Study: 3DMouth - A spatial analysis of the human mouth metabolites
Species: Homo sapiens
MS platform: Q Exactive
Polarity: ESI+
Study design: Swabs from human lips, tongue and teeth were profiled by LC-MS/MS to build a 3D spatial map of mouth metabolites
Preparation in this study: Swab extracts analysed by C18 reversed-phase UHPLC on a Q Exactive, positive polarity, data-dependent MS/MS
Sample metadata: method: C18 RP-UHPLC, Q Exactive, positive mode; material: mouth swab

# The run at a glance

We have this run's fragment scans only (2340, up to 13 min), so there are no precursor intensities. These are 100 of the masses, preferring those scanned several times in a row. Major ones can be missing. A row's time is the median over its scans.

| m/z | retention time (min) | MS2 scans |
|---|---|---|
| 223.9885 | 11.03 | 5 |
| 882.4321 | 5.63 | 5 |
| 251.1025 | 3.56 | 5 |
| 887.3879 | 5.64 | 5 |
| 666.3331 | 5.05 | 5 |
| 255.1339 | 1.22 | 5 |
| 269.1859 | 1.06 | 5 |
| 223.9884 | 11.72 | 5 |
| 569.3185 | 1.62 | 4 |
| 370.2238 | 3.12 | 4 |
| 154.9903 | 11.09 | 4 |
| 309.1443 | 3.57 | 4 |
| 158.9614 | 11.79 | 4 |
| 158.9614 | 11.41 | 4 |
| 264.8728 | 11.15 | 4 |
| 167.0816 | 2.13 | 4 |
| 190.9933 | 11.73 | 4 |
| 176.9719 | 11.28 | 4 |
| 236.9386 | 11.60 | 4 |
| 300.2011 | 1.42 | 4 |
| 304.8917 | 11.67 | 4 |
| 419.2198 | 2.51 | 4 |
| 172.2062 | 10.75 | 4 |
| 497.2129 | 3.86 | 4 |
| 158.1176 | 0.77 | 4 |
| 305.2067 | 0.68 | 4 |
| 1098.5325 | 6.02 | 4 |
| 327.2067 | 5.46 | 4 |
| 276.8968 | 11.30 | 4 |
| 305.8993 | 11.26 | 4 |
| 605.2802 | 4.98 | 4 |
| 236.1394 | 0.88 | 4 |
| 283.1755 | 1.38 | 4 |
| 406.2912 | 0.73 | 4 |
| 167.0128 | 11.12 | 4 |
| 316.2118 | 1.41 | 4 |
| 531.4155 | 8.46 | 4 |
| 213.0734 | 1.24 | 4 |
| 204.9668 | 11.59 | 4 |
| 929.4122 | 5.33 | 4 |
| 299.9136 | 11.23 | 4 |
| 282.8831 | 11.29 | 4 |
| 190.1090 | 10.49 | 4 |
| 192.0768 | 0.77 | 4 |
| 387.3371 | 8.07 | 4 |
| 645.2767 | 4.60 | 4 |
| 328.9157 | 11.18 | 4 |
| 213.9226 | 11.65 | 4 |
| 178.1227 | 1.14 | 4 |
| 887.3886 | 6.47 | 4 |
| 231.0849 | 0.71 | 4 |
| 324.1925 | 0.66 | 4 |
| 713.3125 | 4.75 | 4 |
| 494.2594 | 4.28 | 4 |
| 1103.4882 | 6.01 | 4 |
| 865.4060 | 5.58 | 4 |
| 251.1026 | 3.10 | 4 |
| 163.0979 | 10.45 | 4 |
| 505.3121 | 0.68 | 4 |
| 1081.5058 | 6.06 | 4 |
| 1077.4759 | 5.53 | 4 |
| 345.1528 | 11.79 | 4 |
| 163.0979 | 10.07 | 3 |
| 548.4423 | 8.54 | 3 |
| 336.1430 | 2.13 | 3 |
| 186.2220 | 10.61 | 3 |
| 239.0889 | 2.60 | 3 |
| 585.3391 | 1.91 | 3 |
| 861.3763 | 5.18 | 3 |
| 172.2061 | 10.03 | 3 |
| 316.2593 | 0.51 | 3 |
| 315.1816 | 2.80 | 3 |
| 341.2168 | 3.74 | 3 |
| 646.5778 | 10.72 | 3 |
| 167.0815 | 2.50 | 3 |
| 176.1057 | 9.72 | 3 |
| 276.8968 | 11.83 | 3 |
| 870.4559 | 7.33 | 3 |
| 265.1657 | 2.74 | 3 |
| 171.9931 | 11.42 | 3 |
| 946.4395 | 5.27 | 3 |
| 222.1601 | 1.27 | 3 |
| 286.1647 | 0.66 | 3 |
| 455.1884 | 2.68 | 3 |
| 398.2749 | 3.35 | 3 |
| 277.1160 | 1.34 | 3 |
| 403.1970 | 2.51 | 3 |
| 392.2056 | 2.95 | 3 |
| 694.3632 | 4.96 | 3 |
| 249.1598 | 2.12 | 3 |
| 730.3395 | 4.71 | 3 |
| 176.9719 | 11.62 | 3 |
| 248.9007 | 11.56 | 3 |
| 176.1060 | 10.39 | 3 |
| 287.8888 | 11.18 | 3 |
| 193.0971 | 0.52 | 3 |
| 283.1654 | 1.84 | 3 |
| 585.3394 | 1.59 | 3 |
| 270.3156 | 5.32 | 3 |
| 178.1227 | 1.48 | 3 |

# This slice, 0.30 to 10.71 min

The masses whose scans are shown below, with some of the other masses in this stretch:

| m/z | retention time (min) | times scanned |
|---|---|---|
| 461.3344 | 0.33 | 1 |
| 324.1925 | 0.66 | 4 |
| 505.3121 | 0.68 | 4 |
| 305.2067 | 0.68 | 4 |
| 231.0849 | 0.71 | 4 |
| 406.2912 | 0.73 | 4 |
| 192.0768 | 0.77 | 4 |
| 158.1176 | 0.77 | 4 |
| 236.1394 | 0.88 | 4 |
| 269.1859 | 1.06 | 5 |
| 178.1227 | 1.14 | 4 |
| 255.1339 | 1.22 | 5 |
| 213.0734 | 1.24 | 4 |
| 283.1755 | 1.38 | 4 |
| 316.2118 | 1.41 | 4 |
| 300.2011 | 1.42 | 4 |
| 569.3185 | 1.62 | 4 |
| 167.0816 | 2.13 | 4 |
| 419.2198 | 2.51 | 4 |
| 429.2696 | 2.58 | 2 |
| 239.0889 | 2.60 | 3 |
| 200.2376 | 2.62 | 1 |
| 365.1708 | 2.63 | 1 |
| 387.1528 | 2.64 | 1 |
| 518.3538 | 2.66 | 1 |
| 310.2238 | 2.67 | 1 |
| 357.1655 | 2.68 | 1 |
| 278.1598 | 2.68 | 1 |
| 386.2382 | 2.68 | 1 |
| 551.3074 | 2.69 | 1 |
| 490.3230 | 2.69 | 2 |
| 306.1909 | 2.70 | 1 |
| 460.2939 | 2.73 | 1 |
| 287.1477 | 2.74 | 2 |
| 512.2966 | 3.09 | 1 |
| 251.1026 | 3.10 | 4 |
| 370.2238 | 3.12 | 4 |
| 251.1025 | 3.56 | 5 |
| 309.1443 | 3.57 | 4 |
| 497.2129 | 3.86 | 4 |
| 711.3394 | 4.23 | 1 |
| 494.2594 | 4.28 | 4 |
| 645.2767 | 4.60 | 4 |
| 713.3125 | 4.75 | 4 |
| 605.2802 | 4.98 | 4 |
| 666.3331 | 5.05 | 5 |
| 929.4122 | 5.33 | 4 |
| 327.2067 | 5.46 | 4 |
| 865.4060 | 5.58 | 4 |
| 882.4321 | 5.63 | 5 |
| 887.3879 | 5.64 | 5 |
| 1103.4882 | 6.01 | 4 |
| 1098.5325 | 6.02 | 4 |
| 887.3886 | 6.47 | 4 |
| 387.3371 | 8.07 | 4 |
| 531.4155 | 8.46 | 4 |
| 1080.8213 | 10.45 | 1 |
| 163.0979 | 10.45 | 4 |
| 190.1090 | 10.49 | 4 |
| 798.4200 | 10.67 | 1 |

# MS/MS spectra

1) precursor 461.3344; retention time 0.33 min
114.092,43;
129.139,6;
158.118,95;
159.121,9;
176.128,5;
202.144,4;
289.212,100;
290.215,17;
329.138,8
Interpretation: Ranked ion formulas (unconfirmed): C22H45N4O6+ 0.21. By mass alone: 129.139 C7H17N2+.

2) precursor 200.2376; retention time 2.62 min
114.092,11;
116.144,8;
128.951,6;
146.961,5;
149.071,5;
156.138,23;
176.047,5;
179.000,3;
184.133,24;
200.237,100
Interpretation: Ion formula probably C13H30N+.

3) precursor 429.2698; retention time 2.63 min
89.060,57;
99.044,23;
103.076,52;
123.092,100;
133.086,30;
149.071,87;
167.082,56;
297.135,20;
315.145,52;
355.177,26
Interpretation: The ion is C19H41O10+. A better scan would help confirm this. Much of the strong signal is not assigned to this ion.

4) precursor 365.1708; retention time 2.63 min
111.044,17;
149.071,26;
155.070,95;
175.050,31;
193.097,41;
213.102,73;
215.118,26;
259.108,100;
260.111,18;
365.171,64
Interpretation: C18H25N2O6+; most likely C18H24N2O6 as [M+H]+. No structure assigned.
Annotated peaks: 365.171 C18H25N2O6+ precursor | 259.108 C14H15N2O3+ | 215.118 C13H15N2O+ | 213.102 C13H13N2O+ | 193.097 C10H13N2O2+ | 175.050 C9H7N2O2+ | 149.071 C8H9N2O+ | 111.044 C6H7O2+

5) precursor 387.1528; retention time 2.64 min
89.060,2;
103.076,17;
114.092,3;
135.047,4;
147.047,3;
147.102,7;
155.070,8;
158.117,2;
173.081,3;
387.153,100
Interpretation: Comes out with scan 4, and together they fit one molecule, C18H24N2O6, as [M+H]+ there and [M+Na]+ here. The ion is then C18H24N2NaO6+.
Annotated peaks: 387.153 C18H24N2NaO6+ precursor | 173.081 C8H13O4+ | 158.117 C8H16NO2+ | 147.102 C7H15O3+ | 114.092 C6H12NO+ | 103.076 C5H11O2+ | 89.060 C4H9O2+

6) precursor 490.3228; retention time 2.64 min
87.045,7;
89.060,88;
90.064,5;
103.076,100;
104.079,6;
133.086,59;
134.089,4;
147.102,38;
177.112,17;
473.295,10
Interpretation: [M+NH4]+ of C21H44O11, probably COCCOCCOCCOCCOCCOCCOCCOCCOCCOCCO. Class: Organooxygen compounds.
Annotated peaks: 473.295 C21H45O11+ (loss of NH3) | 177.112 C8H17O4+ | 147.102 C7H15O3+ (*CCOCCOCCOC) | 133.086 C6H13O3+ | 103.076 C5H11O2+ (*CCOCCOC) | 89.060 C4H9O2+ | 87.045 C4H7O2+
Ranked candidates for C21H44O11 [M+NH4]+: COCCOCCOCCOCCOCCOCCOCCOCCOCCOCCO, p=75% | something else, p=25%

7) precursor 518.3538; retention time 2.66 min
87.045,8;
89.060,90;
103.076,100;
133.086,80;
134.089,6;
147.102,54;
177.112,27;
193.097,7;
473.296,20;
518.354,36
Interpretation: Neutral losses: C2H7N to 473.296. By mass alone: 89.060 C4H9O2+, 87.045 C4H7O2+. Often a marker: 89.060 (polyethylene glycol unit); isomers are possible.

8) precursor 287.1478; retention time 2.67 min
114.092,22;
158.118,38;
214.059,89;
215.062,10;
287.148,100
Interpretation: Ion formula probably C13H20N4NaO2+. Another ion of the same compound would help confirm this.
Annotated peaks: 287.148 C13H20N4NaO2+ precursor | 214.059 C9H9N3NaO2+ (loss of C4H11N) | 158.118 C8H16NO2+ | 114.092 C6H12NO+

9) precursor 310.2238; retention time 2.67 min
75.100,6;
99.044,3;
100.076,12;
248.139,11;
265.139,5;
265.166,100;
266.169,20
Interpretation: Ranked ion formulas (unconfirmed): C14H32NO6+ 0.14. Neutral losses: C2H7N to 265.166.

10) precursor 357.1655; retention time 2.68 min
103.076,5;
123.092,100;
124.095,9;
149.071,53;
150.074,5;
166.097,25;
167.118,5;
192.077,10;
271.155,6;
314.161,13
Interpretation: Ion formula probably C17H21N6O3+.
Annotated peaks: 314.161 C16H20N5O2+ (loss of HNCO) | 271.155 C15H19N4O+ (loss of C2H2N2O2) | 192.077 C9H10N3O2+ | 167.118 C9H15N2O+ | 166.097 C8H12N3O+ | 149.071 C8H9N2O+ | 123.092 C7H11N2+ | 103.076 C5H11O2+

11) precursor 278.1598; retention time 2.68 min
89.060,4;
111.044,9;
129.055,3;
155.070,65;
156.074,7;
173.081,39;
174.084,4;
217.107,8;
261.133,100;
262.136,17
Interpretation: [M+NH4]+ of C12H20O6; best candidate, uncertain: 1,4,7,10-tetraoxacyclohexadecane-11,16-dione, O=C1CCCCC(=O)OCCOCCOCCO1.
Annotated peaks: 261.133 C12H21O6+ (loss of NH3) | 217.107 C10H17O5+ (loss of C2H7NO) | 173.081 C8H13O4+ | 111.044 C6H7O2+ | 89.060 C4H9O2+
Ranked candidates for C12H20O6 [M+NH4]+: 1,4,7,10-tetraoxacyclohexadecane-11,16-dione, O=C1CCCCC(=O)OCCOCCOCCO1, p=61% | something else, p=39%

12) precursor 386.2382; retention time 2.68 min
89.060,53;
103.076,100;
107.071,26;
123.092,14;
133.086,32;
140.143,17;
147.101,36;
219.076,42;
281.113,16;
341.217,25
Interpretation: Ion formula probably C16H36NO9+.
Annotated peaks: 341.217 C15H33O8+ (loss of CH3NO) | 147.101 C7H15O3+ | 133.086 C6H13O3+ | 107.071 C4H11O3+ | 103.076 C5H11O2+ | 89.060 C4H9O2+
Ranked candidates for C16H32O9 [M+NH4]+: COCCOCCOCCOCCOCCOCCOCCC(=O)O, p=10% | COCCOCCOCCOCCOCCOCCOCCOC=O, p=5% | something else, p=85%

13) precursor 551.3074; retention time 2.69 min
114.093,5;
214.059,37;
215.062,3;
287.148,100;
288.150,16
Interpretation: C26H40N8NaO4+; most likely C13H20N4O2 as [2M+Na]+. No structure assigned. Class: Benzene and substituted derivatives. Another ion of the same compound would help confirm this.
Annotated peaks: 114.093 C6H12NO+

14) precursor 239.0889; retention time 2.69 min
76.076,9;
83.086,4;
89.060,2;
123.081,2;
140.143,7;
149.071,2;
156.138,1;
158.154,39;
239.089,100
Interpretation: The ion is C10H16NaO5+. Another ion of the same compound would help confirm this.

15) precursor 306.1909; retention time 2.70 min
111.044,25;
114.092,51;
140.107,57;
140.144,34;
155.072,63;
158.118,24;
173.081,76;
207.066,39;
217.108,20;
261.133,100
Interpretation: Ion formula probably C14H28NO6+. A better scan would help confirm this.
Annotated peaks: 261.133 C12H21O6+ (loss of C2H7N) | 217.108 C10H17O5+ (loss of C4H11NO) | 173.081 C8H13O4+ | 158.118 C8H16NO2+ | 111.044 C6H7O2+

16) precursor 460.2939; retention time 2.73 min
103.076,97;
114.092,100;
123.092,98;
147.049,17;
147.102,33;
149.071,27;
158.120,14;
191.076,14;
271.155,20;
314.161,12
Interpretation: By mass alone: 123.092 C7H11N2+.

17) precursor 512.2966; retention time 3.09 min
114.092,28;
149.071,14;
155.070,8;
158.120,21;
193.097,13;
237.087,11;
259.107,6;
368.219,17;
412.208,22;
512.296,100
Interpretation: Unknown.

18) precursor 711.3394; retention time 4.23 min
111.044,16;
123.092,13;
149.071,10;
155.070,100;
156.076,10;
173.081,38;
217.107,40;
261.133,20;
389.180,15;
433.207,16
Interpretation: Ion formula probably C32H55O17+.
Annotated peaks: 433.207 C20H33O10+ | 389.180 C18H29O9+ | 261.133 C12H21O6+ | 217.107 C10H17O5+ | 173.081 C8H13O4+ | 111.044 C6H7O2+

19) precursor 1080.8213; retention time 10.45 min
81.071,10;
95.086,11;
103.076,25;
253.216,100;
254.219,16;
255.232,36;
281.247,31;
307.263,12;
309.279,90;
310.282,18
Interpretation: By mass alone: 95.086 C7H11+, 81.071 C6H9+.

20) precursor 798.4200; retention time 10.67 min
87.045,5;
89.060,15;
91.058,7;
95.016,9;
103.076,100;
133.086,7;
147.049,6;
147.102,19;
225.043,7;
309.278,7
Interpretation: By mass alone: 89.060 C4H9O2+, 87.045 C4H7O2+.

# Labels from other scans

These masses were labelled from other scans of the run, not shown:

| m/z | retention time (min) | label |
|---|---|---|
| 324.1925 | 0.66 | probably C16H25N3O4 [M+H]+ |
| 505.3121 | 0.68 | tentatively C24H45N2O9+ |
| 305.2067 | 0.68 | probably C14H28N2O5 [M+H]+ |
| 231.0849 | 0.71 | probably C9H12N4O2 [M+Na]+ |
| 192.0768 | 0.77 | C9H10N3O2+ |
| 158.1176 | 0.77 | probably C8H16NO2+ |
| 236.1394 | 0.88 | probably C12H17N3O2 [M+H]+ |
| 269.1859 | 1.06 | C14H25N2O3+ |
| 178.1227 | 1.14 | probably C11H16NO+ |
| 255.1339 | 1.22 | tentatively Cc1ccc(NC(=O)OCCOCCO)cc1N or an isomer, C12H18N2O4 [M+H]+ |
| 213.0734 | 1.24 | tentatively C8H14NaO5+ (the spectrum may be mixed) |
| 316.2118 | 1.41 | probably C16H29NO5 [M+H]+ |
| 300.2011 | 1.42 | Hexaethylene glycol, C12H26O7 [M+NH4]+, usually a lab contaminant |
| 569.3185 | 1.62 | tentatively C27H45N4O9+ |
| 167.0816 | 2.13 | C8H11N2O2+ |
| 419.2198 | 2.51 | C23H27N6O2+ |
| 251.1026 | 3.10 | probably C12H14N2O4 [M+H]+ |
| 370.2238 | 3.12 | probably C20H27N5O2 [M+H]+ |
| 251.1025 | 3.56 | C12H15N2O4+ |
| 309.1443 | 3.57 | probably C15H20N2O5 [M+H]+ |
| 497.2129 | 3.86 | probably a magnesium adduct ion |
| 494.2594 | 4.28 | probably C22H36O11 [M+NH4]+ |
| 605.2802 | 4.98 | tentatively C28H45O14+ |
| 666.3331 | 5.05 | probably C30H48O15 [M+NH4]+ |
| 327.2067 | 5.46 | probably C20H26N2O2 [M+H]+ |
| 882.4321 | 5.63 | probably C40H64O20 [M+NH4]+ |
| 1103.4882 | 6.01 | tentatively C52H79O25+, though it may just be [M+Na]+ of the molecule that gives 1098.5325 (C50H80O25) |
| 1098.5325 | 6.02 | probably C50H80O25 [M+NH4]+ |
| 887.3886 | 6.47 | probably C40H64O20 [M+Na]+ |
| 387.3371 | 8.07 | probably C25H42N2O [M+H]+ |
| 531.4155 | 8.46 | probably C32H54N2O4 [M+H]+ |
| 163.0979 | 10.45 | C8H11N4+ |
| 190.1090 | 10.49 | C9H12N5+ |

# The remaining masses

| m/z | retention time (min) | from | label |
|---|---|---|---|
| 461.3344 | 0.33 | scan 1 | unknown |
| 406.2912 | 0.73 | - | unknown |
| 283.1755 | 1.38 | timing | probably [M+H]+ of the molecule that gives 300.2011 (Hexaethylene glycol), usually a lab contaminant |
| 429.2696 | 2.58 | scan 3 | probably C19H41O10+ (the spectrum may be mixed), in a PEG-type series, so probably a contaminant |
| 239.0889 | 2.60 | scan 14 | probably C10H16NaO5+ |
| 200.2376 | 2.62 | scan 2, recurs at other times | tentatively C13H30N+ (perhaps background, or a peak's tail) |
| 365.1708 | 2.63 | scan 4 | probably C18H24N2O6 [M+H]+ |
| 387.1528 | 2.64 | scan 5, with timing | probably [M+Na]+ of the molecule that gives 365.1708 (C18H24N2O6) |
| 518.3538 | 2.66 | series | probably a PEG-type polymer or detergent, one of a series with steps of C2H4O |
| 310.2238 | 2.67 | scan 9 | unknown |
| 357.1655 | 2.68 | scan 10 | tentatively C17H21N6O3+ |
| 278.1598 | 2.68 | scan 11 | tentatively 1,4,7,10-tetraoxacyclohexadecane-11,16-dione, C12H20O6 [M+NH4]+, usually a lab contaminant |
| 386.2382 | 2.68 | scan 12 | tentatively C16H36NO9+ |
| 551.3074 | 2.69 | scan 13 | probably C13H20N4O2 [2M+Na]+ |
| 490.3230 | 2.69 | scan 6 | likely COCCOCCOCCOCCOCCOCCOCCOCCOCCOCCO, C21H44O11 [M+NH4]+, usually a lab contaminant |
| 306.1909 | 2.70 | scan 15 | tentatively C14H28NO6+ |
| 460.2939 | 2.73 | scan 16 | unknown |
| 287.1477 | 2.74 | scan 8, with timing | probably [M+Na]+ of the molecule that gives 551.3074 (C13H20N4O2) |
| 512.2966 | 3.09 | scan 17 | unknown |
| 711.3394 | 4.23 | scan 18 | tentatively C32H55O17+ |
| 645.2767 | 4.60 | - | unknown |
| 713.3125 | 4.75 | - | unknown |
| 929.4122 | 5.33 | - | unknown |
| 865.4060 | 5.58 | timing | probably [M+H]+ of the molecule that gives 882.4321 (C40H64O20) |
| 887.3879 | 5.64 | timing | probably [M+Na]+ of the molecule that gives 882.4321 (C40H64O20) |
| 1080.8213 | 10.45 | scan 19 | unknown |
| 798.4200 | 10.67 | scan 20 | unknown |

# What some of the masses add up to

- At 1.42 min, 2 masses probably come from one molecule, Hexaethylene glycol (C12H26O7), usually a lab contaminant: 300.2011 [M+NH4]+ and 283.1755 [M+H]+.
- At 2.63 min, 2 masses probably come from one molecule, C18H24N2O6: 365.1708 [M+H]+ and 387.1528 [M+Na]+.
- At 2.69 min, 2 masses probably come from one molecule, C13H20N4O2: 551.3074 [2M+Na]+ and 287.1477 [M+Na]+.
- At 5.63 min, 3 masses probably come from one molecule, C40H64O20: 882.4321 [M+NH4]+, 865.4060 [M+H]+ and 887.3879 [M+Na]+.